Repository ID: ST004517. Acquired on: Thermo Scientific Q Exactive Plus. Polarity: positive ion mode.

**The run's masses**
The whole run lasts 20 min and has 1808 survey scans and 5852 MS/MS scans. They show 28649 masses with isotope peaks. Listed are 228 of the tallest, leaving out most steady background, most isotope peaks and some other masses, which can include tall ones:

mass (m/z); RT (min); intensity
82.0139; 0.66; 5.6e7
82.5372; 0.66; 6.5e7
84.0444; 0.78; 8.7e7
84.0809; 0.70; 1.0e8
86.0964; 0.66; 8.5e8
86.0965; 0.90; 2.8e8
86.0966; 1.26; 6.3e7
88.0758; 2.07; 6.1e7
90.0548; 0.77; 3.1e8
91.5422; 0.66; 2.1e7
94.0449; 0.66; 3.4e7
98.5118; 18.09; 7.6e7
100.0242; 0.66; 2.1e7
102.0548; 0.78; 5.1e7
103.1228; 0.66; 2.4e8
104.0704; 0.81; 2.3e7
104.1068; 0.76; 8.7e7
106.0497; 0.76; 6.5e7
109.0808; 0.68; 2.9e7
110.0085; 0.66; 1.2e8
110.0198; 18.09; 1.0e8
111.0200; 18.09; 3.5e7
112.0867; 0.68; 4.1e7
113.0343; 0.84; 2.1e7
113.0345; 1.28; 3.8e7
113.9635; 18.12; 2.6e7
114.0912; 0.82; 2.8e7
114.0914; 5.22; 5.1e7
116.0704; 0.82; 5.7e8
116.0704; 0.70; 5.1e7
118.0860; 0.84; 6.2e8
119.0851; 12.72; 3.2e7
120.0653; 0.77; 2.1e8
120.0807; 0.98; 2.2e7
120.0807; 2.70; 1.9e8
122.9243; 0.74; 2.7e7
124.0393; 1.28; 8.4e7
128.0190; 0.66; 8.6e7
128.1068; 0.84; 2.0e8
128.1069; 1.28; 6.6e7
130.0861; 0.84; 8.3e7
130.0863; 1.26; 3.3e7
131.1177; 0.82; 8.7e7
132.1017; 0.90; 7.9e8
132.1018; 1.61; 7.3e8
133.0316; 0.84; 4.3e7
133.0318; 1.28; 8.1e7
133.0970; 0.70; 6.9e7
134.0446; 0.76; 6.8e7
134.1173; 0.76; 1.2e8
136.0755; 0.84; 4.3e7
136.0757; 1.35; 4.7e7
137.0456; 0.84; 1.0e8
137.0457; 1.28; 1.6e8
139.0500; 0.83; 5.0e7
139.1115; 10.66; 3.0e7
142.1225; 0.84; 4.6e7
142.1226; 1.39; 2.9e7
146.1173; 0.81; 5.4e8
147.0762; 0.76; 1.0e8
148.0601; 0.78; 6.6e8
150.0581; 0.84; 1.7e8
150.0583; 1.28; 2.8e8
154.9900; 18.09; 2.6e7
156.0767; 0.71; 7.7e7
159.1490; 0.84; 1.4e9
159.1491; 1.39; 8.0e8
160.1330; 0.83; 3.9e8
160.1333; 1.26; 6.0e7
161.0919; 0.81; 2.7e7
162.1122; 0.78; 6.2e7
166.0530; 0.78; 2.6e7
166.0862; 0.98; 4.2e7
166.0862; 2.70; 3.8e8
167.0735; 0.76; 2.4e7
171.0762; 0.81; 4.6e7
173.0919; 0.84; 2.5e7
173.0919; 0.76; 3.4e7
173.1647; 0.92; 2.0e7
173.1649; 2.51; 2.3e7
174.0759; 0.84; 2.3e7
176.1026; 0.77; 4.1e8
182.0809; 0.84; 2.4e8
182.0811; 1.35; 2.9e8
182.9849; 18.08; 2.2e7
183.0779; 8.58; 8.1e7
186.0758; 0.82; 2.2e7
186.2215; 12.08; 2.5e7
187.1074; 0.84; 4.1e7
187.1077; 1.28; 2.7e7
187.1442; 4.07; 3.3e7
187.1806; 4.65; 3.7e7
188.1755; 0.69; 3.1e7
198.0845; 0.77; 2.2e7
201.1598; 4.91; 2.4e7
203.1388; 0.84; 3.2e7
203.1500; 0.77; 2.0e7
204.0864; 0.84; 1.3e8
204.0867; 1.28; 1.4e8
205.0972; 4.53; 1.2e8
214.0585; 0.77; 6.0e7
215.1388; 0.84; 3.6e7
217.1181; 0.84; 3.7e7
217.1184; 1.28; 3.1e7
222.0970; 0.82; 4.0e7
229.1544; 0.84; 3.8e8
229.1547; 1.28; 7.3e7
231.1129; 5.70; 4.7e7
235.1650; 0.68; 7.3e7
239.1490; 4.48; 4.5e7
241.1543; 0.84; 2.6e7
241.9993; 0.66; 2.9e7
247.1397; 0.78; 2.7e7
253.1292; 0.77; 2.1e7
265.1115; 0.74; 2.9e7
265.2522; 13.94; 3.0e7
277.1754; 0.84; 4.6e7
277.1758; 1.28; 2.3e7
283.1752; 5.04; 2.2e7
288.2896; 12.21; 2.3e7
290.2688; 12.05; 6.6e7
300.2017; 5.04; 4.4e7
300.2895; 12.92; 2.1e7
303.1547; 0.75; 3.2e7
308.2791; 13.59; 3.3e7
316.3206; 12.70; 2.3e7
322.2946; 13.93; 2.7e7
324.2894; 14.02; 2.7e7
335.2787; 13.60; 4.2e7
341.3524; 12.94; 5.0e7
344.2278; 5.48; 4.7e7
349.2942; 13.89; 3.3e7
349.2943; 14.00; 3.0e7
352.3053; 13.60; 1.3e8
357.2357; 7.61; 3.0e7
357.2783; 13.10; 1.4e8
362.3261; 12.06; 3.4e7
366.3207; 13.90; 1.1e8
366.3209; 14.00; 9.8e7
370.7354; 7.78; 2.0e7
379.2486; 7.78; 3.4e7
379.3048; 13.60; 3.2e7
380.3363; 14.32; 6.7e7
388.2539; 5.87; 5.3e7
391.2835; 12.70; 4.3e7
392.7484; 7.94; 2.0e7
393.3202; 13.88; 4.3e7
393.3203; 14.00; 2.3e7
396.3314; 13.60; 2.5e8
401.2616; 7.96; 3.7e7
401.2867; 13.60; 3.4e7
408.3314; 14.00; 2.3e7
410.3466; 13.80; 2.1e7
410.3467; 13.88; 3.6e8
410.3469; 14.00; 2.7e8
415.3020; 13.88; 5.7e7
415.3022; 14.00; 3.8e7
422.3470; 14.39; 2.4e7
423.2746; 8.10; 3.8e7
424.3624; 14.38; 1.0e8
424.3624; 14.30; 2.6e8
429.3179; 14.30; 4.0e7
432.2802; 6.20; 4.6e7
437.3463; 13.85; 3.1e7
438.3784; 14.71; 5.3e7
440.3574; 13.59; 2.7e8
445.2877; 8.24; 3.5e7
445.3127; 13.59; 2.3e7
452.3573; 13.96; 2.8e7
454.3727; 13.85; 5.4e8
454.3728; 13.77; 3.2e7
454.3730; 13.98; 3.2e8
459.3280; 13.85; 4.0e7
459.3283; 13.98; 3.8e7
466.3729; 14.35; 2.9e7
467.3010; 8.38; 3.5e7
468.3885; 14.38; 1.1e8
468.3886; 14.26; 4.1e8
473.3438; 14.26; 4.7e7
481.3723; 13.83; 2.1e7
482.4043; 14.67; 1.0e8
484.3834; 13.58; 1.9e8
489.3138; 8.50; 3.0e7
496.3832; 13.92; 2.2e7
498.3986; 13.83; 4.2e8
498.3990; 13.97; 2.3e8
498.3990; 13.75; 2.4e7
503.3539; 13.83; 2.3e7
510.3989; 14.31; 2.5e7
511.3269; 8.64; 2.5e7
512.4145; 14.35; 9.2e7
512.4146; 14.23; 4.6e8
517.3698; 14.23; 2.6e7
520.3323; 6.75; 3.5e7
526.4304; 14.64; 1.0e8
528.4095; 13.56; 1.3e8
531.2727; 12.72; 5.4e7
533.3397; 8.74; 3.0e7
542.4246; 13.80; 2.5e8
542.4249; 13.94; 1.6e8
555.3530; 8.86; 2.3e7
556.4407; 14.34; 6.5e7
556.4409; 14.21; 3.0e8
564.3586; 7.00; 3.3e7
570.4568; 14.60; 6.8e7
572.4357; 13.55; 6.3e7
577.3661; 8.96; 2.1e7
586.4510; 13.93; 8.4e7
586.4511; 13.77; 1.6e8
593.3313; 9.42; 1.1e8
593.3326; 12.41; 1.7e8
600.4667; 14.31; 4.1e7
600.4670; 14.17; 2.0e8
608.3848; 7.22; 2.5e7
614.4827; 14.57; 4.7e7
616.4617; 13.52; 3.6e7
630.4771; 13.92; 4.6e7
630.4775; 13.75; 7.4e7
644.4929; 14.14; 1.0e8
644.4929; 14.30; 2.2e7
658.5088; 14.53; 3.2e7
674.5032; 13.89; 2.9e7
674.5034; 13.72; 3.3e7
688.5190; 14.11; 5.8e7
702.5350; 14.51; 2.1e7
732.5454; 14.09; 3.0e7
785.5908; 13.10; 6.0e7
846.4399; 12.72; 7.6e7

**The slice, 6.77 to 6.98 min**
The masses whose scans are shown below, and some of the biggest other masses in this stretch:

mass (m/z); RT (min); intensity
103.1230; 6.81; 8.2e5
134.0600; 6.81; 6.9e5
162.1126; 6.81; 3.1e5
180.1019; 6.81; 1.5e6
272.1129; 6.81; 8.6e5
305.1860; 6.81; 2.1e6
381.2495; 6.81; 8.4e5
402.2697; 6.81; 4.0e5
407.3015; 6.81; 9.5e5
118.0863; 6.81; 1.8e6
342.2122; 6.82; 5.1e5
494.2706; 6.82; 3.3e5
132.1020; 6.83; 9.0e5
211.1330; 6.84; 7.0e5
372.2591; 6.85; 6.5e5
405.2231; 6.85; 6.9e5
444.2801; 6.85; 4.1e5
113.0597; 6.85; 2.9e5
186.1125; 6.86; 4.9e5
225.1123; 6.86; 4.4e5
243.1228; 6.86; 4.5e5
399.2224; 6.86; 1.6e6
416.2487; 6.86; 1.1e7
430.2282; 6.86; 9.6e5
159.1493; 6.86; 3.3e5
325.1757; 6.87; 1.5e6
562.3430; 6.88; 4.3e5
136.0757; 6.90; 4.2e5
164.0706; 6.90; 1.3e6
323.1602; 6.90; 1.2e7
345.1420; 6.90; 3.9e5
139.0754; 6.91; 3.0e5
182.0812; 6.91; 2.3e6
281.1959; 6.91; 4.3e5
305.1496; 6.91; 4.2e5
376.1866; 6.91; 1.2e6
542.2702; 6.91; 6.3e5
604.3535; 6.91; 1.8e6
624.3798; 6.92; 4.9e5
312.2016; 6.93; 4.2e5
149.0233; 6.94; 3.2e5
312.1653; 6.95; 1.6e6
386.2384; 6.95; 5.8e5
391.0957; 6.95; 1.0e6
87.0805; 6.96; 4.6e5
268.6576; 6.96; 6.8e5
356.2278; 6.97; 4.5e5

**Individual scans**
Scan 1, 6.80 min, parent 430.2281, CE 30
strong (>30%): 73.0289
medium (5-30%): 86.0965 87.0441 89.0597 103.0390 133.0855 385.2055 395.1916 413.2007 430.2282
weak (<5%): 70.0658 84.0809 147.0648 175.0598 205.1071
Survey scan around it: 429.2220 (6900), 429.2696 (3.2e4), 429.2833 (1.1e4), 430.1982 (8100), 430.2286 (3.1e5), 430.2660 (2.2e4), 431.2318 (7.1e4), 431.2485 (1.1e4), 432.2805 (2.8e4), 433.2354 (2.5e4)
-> Ion C17H36NO11+, likely [M+NH4]+ of C17H32O11; structure open. Confidence 0.73.
Peaks: 430.2282: precursor; 413.2007: C17H33O11+; 395.1916: C17H31O10+; 385.2055: C16H33O10+; 205.1071: C9H17O5+; 175.0598: C7H11O5+; 133.0855: C6H13O3+; 103.0390: C4H7O3+; 89.0597: C4H9O2+; 87.0441: C4H7O2+; 73.0289: C3H5O2+
Chance of each structure for C17H32O11 [M+NH4]+: O=COCCOCCOCCOCCOCCOCCOCCOCC(=O)O (in silico), p=0.09; COC(=O)COCCOCCOCCOCCOCCOCCOCC(=O)O, p=0.04; other, p=0.87

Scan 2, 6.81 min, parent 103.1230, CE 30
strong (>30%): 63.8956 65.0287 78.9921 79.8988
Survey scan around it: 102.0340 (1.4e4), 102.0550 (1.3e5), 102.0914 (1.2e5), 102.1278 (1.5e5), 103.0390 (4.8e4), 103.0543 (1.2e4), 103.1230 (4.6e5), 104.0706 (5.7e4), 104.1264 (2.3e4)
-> Ion C5H15N2+, likely [M+H]+ of C5H14N2; structure open. Some main peaks are unassigned, so the spectrum may be mixed.

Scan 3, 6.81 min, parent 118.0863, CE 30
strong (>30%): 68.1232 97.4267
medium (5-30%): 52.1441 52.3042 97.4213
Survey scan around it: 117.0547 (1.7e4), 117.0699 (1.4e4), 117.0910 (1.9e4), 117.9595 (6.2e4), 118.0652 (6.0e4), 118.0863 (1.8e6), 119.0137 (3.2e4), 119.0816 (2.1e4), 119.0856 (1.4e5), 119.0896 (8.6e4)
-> Ion formula probably C5H12NO2+. This scan alone may not settle the call. Some main peaks are unassigned, so the spectrum may be mixed.

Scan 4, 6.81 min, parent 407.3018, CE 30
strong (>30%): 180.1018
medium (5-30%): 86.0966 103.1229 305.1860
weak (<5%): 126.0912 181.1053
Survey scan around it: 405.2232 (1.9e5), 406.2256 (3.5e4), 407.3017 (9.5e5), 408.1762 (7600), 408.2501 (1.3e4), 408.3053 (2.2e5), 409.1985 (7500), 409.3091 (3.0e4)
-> Formula candidates: C22H39N4O3+, score 0.88. If right, neutral C22H38N4O3, [M+H]+. Under C22H39N4O3+: fragment formulas: 305.1860 C17H25N2O3+, 180.1018 C10H14NO2+, 126.0912 C7H12NO+, 103.1229 C5H15N2+, 86.0966 C5H12N+. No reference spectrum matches.

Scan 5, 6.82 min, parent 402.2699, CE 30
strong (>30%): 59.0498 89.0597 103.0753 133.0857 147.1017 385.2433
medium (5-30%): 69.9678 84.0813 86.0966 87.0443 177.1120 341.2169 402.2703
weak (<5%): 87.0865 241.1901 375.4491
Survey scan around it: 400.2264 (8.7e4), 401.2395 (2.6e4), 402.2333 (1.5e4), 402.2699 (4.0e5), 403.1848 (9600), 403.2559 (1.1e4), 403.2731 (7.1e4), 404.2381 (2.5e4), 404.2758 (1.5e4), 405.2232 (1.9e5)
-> [M+NH4]+ of C17H36O9; best candidate, uncertain: COCCOCCOCCOCCOCCOCCOCCOCCO. Confidence 0.70.
Peaks: 402.2703: precursor; 385.2433: C17H37O9+; 341.2169: C15H33O8+; 177.1120: C8H17O4+; 147.1017: C7H15O3+; 133.0857: C6H13O3+; 103.0753: C5H11O2+; 89.0597: C4H9O2+; 87.0443: C4H7O2+; 59.0498: C3H7O+
Chance of each structure for C17H36O9 [M+NH4]+: COCCOCCOCCOCCOCCOCCOCCOCCO, p=0.70; other, p=0.30

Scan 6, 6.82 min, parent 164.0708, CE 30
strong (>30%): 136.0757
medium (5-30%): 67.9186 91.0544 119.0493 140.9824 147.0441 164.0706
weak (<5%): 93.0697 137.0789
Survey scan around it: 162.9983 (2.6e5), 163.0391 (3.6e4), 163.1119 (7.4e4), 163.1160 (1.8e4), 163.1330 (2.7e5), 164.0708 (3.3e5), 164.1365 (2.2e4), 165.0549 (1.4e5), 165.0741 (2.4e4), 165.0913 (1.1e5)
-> Ion formula C9H10NO2+; adduct and structure open. This scan alone may not settle the call. Confidence 0.97.
Peaks: 164.0706: precursor; 147.0441: C9H7O2+; 136.0757: C8H10NO+; 119.0493: C8H7O+; 91.0544: C7H7+

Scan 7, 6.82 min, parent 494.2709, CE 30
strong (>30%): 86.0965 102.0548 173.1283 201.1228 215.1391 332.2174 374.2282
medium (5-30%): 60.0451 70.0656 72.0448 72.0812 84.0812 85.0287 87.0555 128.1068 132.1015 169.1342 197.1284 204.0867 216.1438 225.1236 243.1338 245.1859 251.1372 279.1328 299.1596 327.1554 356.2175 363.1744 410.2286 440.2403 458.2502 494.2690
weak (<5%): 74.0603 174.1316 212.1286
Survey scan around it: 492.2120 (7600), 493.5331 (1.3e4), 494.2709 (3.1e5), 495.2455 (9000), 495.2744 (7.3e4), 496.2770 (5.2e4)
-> Ion formula probably C21H40N3O10+. Confidence 0.53.
Peaks: 494.2690: precursor; 458.2502: C21H36N3O8+; 440.2403: C21H34N3O7+; 410.2286: C20H32N3O6+; 374.2282: C17H32N3O6+; 356.2175: C17H30N3O5+; 332.2174: C15H30N3O5+; 299.1596: C14H23N2O5+; 245.1859: C12H25N2O3+; 243.1338: C11H19N2O4+; 225.1236: C11H17N2O3+; 215.1391: C10H19N2O3+; 212.1286: C11H18NO3+; 204.0867: C8H14NO5+; 201.1228: C9H17N2O3+; 197.1284: C10H17N2O2+; 173.1283: C8H17N2O2+; 169.1342: C9H17N2O+; 132.1015: C6H14NO2+; 128.1068: C7H14NO+; 102.0548: C4H8NO2+; 87.0555: C3H7N2O+; 86.0965: C5H12N+; 85.0287: C4H5O2+; 84.0812: C5H10N+; 74.0603: C3H8NO+; 72.0812: C4H10N+; 72.0448: C3H6NO+; 70.0656: C4H8N+; 60.0451: C2H6NO+

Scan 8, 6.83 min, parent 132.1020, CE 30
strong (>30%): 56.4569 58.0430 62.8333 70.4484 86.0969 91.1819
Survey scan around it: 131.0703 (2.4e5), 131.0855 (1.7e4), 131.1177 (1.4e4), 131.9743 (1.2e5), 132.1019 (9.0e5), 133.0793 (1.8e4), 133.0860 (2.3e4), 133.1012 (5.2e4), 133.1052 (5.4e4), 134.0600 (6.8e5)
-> Ion formula C6H14NO2+; adduct and structure open. This scan alone may not settle the call. Some main peaks are unassigned, so the spectrum may be mixed.

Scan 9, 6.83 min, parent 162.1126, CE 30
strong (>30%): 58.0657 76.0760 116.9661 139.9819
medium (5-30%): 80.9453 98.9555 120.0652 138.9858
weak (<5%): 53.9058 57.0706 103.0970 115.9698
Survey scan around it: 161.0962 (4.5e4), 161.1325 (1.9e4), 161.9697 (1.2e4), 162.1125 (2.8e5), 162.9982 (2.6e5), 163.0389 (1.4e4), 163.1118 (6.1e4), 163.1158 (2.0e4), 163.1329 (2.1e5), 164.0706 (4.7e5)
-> Ion formula C7H16NO3+; adduct and structure open. Some main peaks are unassigned, so the spectrum may be mixed.

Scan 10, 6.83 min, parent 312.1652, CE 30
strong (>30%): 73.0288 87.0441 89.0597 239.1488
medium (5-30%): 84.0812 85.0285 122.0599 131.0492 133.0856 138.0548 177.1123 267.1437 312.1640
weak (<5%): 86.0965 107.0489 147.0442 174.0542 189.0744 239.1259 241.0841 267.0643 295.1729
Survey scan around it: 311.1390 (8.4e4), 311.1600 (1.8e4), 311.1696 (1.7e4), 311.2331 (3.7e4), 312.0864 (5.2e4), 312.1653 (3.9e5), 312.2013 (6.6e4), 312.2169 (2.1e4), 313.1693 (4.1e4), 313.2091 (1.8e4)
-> Ion C12H26NO8+, likely [M+NH4]+ of C12H22O8; structure open. Confidence 0.72. Likely class: Carboxylic acids and derivatives.
Peaks: 312.1640: precursor; 267.1437: C11H23O7+; 239.1488: C10H23O6+; 177.1123: C8H17O4+; 133.0856: C6H13O3+; 131.0492: C9H7O+; 107.0489: C7H7O+; 89.0597: C4H9O2+; 87.0441: C4H7O2+; 85.0285: C4H5O2+; 73.0288: C3H5O2+
Chance of each structure for C12H22O8 [M+NH4]+: O=COCCOCCOCCOCCOCCOC=O (in silico), p=0.18; other, p=0.82

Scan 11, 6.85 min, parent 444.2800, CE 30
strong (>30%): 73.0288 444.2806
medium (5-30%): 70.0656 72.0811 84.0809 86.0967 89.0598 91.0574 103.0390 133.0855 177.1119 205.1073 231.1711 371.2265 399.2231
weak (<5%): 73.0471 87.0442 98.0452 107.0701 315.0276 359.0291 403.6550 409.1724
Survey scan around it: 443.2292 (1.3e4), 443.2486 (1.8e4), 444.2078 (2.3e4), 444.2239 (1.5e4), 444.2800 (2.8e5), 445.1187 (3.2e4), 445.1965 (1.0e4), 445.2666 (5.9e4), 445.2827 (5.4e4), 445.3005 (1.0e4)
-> Ion formula C19H42NO10+; adduct and structure open. This scan alone may not settle the call. Confidence 0.97.
Peaks: 444.2806: precursor; 399.2231: C17H35O10+; 371.2265: C16H35O9+; 205.1073: C9H17O5+; 177.1119: C8H17O4+; 133.0855: C6H13O3+; 107.0701: C4H11O3+; 103.0390: C4H7O3+; 89.0598: C4H9O2+; 87.0442: C4H7O2+; 73.0288: C3H5O2+

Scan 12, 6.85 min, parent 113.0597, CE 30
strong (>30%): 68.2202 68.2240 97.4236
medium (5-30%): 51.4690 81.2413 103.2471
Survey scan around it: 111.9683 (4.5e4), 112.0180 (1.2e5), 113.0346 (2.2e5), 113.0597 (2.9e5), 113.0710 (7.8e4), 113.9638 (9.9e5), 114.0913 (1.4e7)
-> Ion formula probably C6H9O2+. This scan alone may not settle the call. Some main peaks are unassigned, so the spectrum may be mixed. The spectrum may be mixed.

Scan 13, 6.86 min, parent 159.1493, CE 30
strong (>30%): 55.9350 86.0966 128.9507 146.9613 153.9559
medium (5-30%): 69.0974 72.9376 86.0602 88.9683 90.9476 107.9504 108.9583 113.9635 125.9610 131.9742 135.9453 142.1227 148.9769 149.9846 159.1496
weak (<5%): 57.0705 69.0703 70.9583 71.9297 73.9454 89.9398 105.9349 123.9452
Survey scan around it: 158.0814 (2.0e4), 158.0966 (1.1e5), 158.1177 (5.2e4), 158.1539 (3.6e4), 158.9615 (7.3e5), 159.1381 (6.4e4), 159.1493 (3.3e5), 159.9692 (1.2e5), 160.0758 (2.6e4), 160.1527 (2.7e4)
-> [M+H]+ of C8H18N2O, probably C3:0 Cadaverine, CCC(=O)NCCCCCN. Some main peaks are unassigned, so the spectrum may be mixed. The spectrum may be mixed.

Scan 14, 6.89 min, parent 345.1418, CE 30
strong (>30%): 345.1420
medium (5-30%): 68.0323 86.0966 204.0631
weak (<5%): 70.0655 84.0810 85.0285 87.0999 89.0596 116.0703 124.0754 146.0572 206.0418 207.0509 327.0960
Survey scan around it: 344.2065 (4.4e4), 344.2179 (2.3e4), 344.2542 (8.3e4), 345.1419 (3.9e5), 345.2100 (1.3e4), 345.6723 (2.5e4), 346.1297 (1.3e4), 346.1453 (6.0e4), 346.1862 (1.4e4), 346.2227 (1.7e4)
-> By mass alone: 124.0754 C7H10NO+, 116.0703 C5H10NO2+, 89.0596 C4H9O2+, 86.0966 C5H12N+, 85.0285 C4H5O2+, 84.0810 C5H10N+, 70.0655 C4H8N+. No confident formula. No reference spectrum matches.

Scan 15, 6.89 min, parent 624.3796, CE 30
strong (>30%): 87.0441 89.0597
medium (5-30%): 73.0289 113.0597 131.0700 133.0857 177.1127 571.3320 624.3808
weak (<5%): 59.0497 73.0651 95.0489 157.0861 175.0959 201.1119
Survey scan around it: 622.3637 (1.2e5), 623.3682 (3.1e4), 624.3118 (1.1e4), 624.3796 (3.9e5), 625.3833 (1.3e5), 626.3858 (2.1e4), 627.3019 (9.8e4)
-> Ion formula probably C26H58NO15+. This ion alone may not settle the call. Confidence 0.57.
Peaks: 624.3808: precursor; 571.3320: C26H51O13+; 201.1119: C10H17O4+; 177.1127: C8H17O4+; 157.0861: C8H13O3+; 133.0857: C6H13O3+; 131.0700: C6H11O3+; 113.0597: C6H9O2+; 89.0597: C4H9O2+; 87.0441: C4H7O2+; 73.0289: C3H5O2+; 59.0497: C3H7O+

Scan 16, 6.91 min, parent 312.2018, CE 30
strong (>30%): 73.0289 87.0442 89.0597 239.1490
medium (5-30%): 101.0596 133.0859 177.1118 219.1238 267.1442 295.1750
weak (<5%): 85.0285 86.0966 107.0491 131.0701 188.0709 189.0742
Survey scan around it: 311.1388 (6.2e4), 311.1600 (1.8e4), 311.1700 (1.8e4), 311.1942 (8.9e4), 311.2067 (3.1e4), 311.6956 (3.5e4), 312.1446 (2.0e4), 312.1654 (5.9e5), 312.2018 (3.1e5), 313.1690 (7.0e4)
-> Ion C13H30NO7+, likely [M+NH4]+ of C13H26O7; structure open. This scan alone may not settle the call. Confidence 0.92. The spectrum may be mixed.
Peaks: 295.1750: C13H27O7+; 267.1442: C11H23O7+; 239.1490: C10H23O6+; 177.1118: C8H17O4+; 133.0859: C6H13O3+; 101.0596: C5H9O2+; 89.0597: C4H9O2+; 87.0442: C4H7O2+; 73.0289: C3H5O2+
Chance of each structure for C13H26O7 [M+NH4]+: OCCOCCOCCOCCOCCOCC1CO1, p=0.11; O=CCCOCCOCCOCCOCCOCCO (in silico), p=0.10; CCOC(=O)CCOCCOCCOCCOCCO, p=0.08; other, p=0.71

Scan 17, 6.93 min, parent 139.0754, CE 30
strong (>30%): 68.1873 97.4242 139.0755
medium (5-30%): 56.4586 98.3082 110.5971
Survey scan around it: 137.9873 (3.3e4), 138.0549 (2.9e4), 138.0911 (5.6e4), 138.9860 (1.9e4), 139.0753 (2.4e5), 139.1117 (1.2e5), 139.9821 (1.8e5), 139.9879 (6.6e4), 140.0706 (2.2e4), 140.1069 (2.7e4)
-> Ion formula probably C8H11O2+. This scan alone may not settle the call. Some main peaks are unassigned, so the spectrum may be mixed.

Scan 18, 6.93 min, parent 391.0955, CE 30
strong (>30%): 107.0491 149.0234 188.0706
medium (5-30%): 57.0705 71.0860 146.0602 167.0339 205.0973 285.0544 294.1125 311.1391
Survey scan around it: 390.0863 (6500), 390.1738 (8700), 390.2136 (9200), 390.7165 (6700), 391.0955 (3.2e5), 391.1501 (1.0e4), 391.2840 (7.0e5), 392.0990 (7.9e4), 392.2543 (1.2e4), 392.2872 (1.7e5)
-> Formula candidates: C18H19N2O6S+, score 0.82. If right, neutral C18H18N2O6S, [M+H]+. Under C18H19N2O6S+: fragments: 311.1391 C18H19N2O3+, 294.1125 C18H16NO3+, 285.0544 C11H13N2O5S+, 205.0973 C11H13N2O2+, 188.0706 C11H10NO2+, 167.0339 C8H7O4+, 149.0234 C8H5O3+, 146.0602 C9H8NO+, 107.0491 C7H7O+, 71.0860 C5H11+, 57.0705 C4H9+. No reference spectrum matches. The spectrum may be mixed.

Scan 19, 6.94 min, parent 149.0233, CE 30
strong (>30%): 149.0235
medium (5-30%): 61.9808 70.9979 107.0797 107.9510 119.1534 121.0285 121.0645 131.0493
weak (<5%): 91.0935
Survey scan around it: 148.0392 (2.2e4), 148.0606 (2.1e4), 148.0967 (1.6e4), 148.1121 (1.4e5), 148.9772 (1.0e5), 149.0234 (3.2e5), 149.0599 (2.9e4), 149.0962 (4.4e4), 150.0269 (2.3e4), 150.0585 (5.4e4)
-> Ion formula probably C8H5O3+.

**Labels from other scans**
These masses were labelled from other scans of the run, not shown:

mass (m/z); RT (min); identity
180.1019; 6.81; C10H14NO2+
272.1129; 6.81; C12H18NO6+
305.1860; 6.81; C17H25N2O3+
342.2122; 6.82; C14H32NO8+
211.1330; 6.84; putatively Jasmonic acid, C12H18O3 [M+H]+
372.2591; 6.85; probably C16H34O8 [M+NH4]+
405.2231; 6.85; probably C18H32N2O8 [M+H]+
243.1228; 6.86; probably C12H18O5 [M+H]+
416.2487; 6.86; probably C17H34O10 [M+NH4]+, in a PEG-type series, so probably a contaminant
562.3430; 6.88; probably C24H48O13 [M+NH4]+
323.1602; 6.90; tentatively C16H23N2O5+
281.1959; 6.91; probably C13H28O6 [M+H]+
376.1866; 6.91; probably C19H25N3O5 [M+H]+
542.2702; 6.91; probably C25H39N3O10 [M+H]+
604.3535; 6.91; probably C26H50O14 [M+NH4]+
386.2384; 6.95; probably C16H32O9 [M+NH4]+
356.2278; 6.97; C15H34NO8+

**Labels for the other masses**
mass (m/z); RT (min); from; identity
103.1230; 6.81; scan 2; probably C5H14N2 [M+H]+ (the spectrum may be mixed)
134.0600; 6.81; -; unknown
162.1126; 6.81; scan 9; probably C7H16NO3+ (the spectrum may be mixed)
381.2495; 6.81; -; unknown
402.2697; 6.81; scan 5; tentatively COCCOCCOCCOCCOCCOCCOCCOCCO, C17H36O9 [M+NH4]+, usually a lab contaminant
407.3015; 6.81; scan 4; unknown
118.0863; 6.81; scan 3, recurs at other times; tentatively C5H12NO2+ (the spectrum may be mixed) (perhaps background, or a peak's tail)
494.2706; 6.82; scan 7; tentatively C21H40N3O10+
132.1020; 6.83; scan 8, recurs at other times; probably C6H14NO2+ (the spectrum may be mixed) (perhaps background, or a peak's tail)
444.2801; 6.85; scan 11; probably C19H42NO10+
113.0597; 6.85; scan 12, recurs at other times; tentatively C6H9O2+ (the spectrum may be mixed) (perhaps background, or a peak's tail)
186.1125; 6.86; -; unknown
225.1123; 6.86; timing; probably [M+H-H2O]+ of the molecule that gives 243.1228 (C12H18O5)
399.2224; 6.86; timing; probably [M+H]+ of the molecule that gives 416.2487 (C17H34O10), in a PEG-type series, so probably a contaminant
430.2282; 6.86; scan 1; probably C17H32O11 [M+NH4]+
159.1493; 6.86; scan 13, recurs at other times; likely C3:0 Cadaverine, C8H18N2O [M+H]+ (the spectrum may be mixed) (perhaps background, or a peak's tail)
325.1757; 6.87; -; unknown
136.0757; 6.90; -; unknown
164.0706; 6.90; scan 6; probably C9H10NO2+
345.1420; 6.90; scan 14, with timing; probably [M+Na]+ of the molecule that gives 323.1602 (tentatively C16H22N2O5)
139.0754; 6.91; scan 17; tentatively C8H11O2+ (the spectrum may be mixed)
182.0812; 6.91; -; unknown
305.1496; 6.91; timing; probably [M+H-H2O]+ of the molecule that gives 323.1602 (tentatively C16H22N2O5)
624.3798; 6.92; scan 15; tentatively C26H58NO15+
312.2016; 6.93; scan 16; probably C13H26O7 [M+NH4]+ (the spectrum may be mixed)
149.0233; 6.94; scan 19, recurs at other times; tentatively C8H5O3+ (perhaps background, or a peak's tail)
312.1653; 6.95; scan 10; probably C12H22O8 [M+NH4]+
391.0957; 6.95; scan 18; unknown
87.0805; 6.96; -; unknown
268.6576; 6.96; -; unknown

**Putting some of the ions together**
- At 6.86 min, 2 masses probably come from one molecule, C17H34O10, in a PEG-type series, so probably a contaminant: 416.2487 [M+NH4]+ and 399.2224 [M+H]+.
- At 6.86 min, 2 masses probably come from one molecule, C12H18O5: 243.1228 [M+H]+ and 225.1123 [M+H-H2O]+.
- At 6.90 min, 3 masses probably come from one molecule, C16H22N2O5: 323.1602 [M+H]+, 345.1420 [M+Na]+ and 305.1496 [M+H-H2O]+.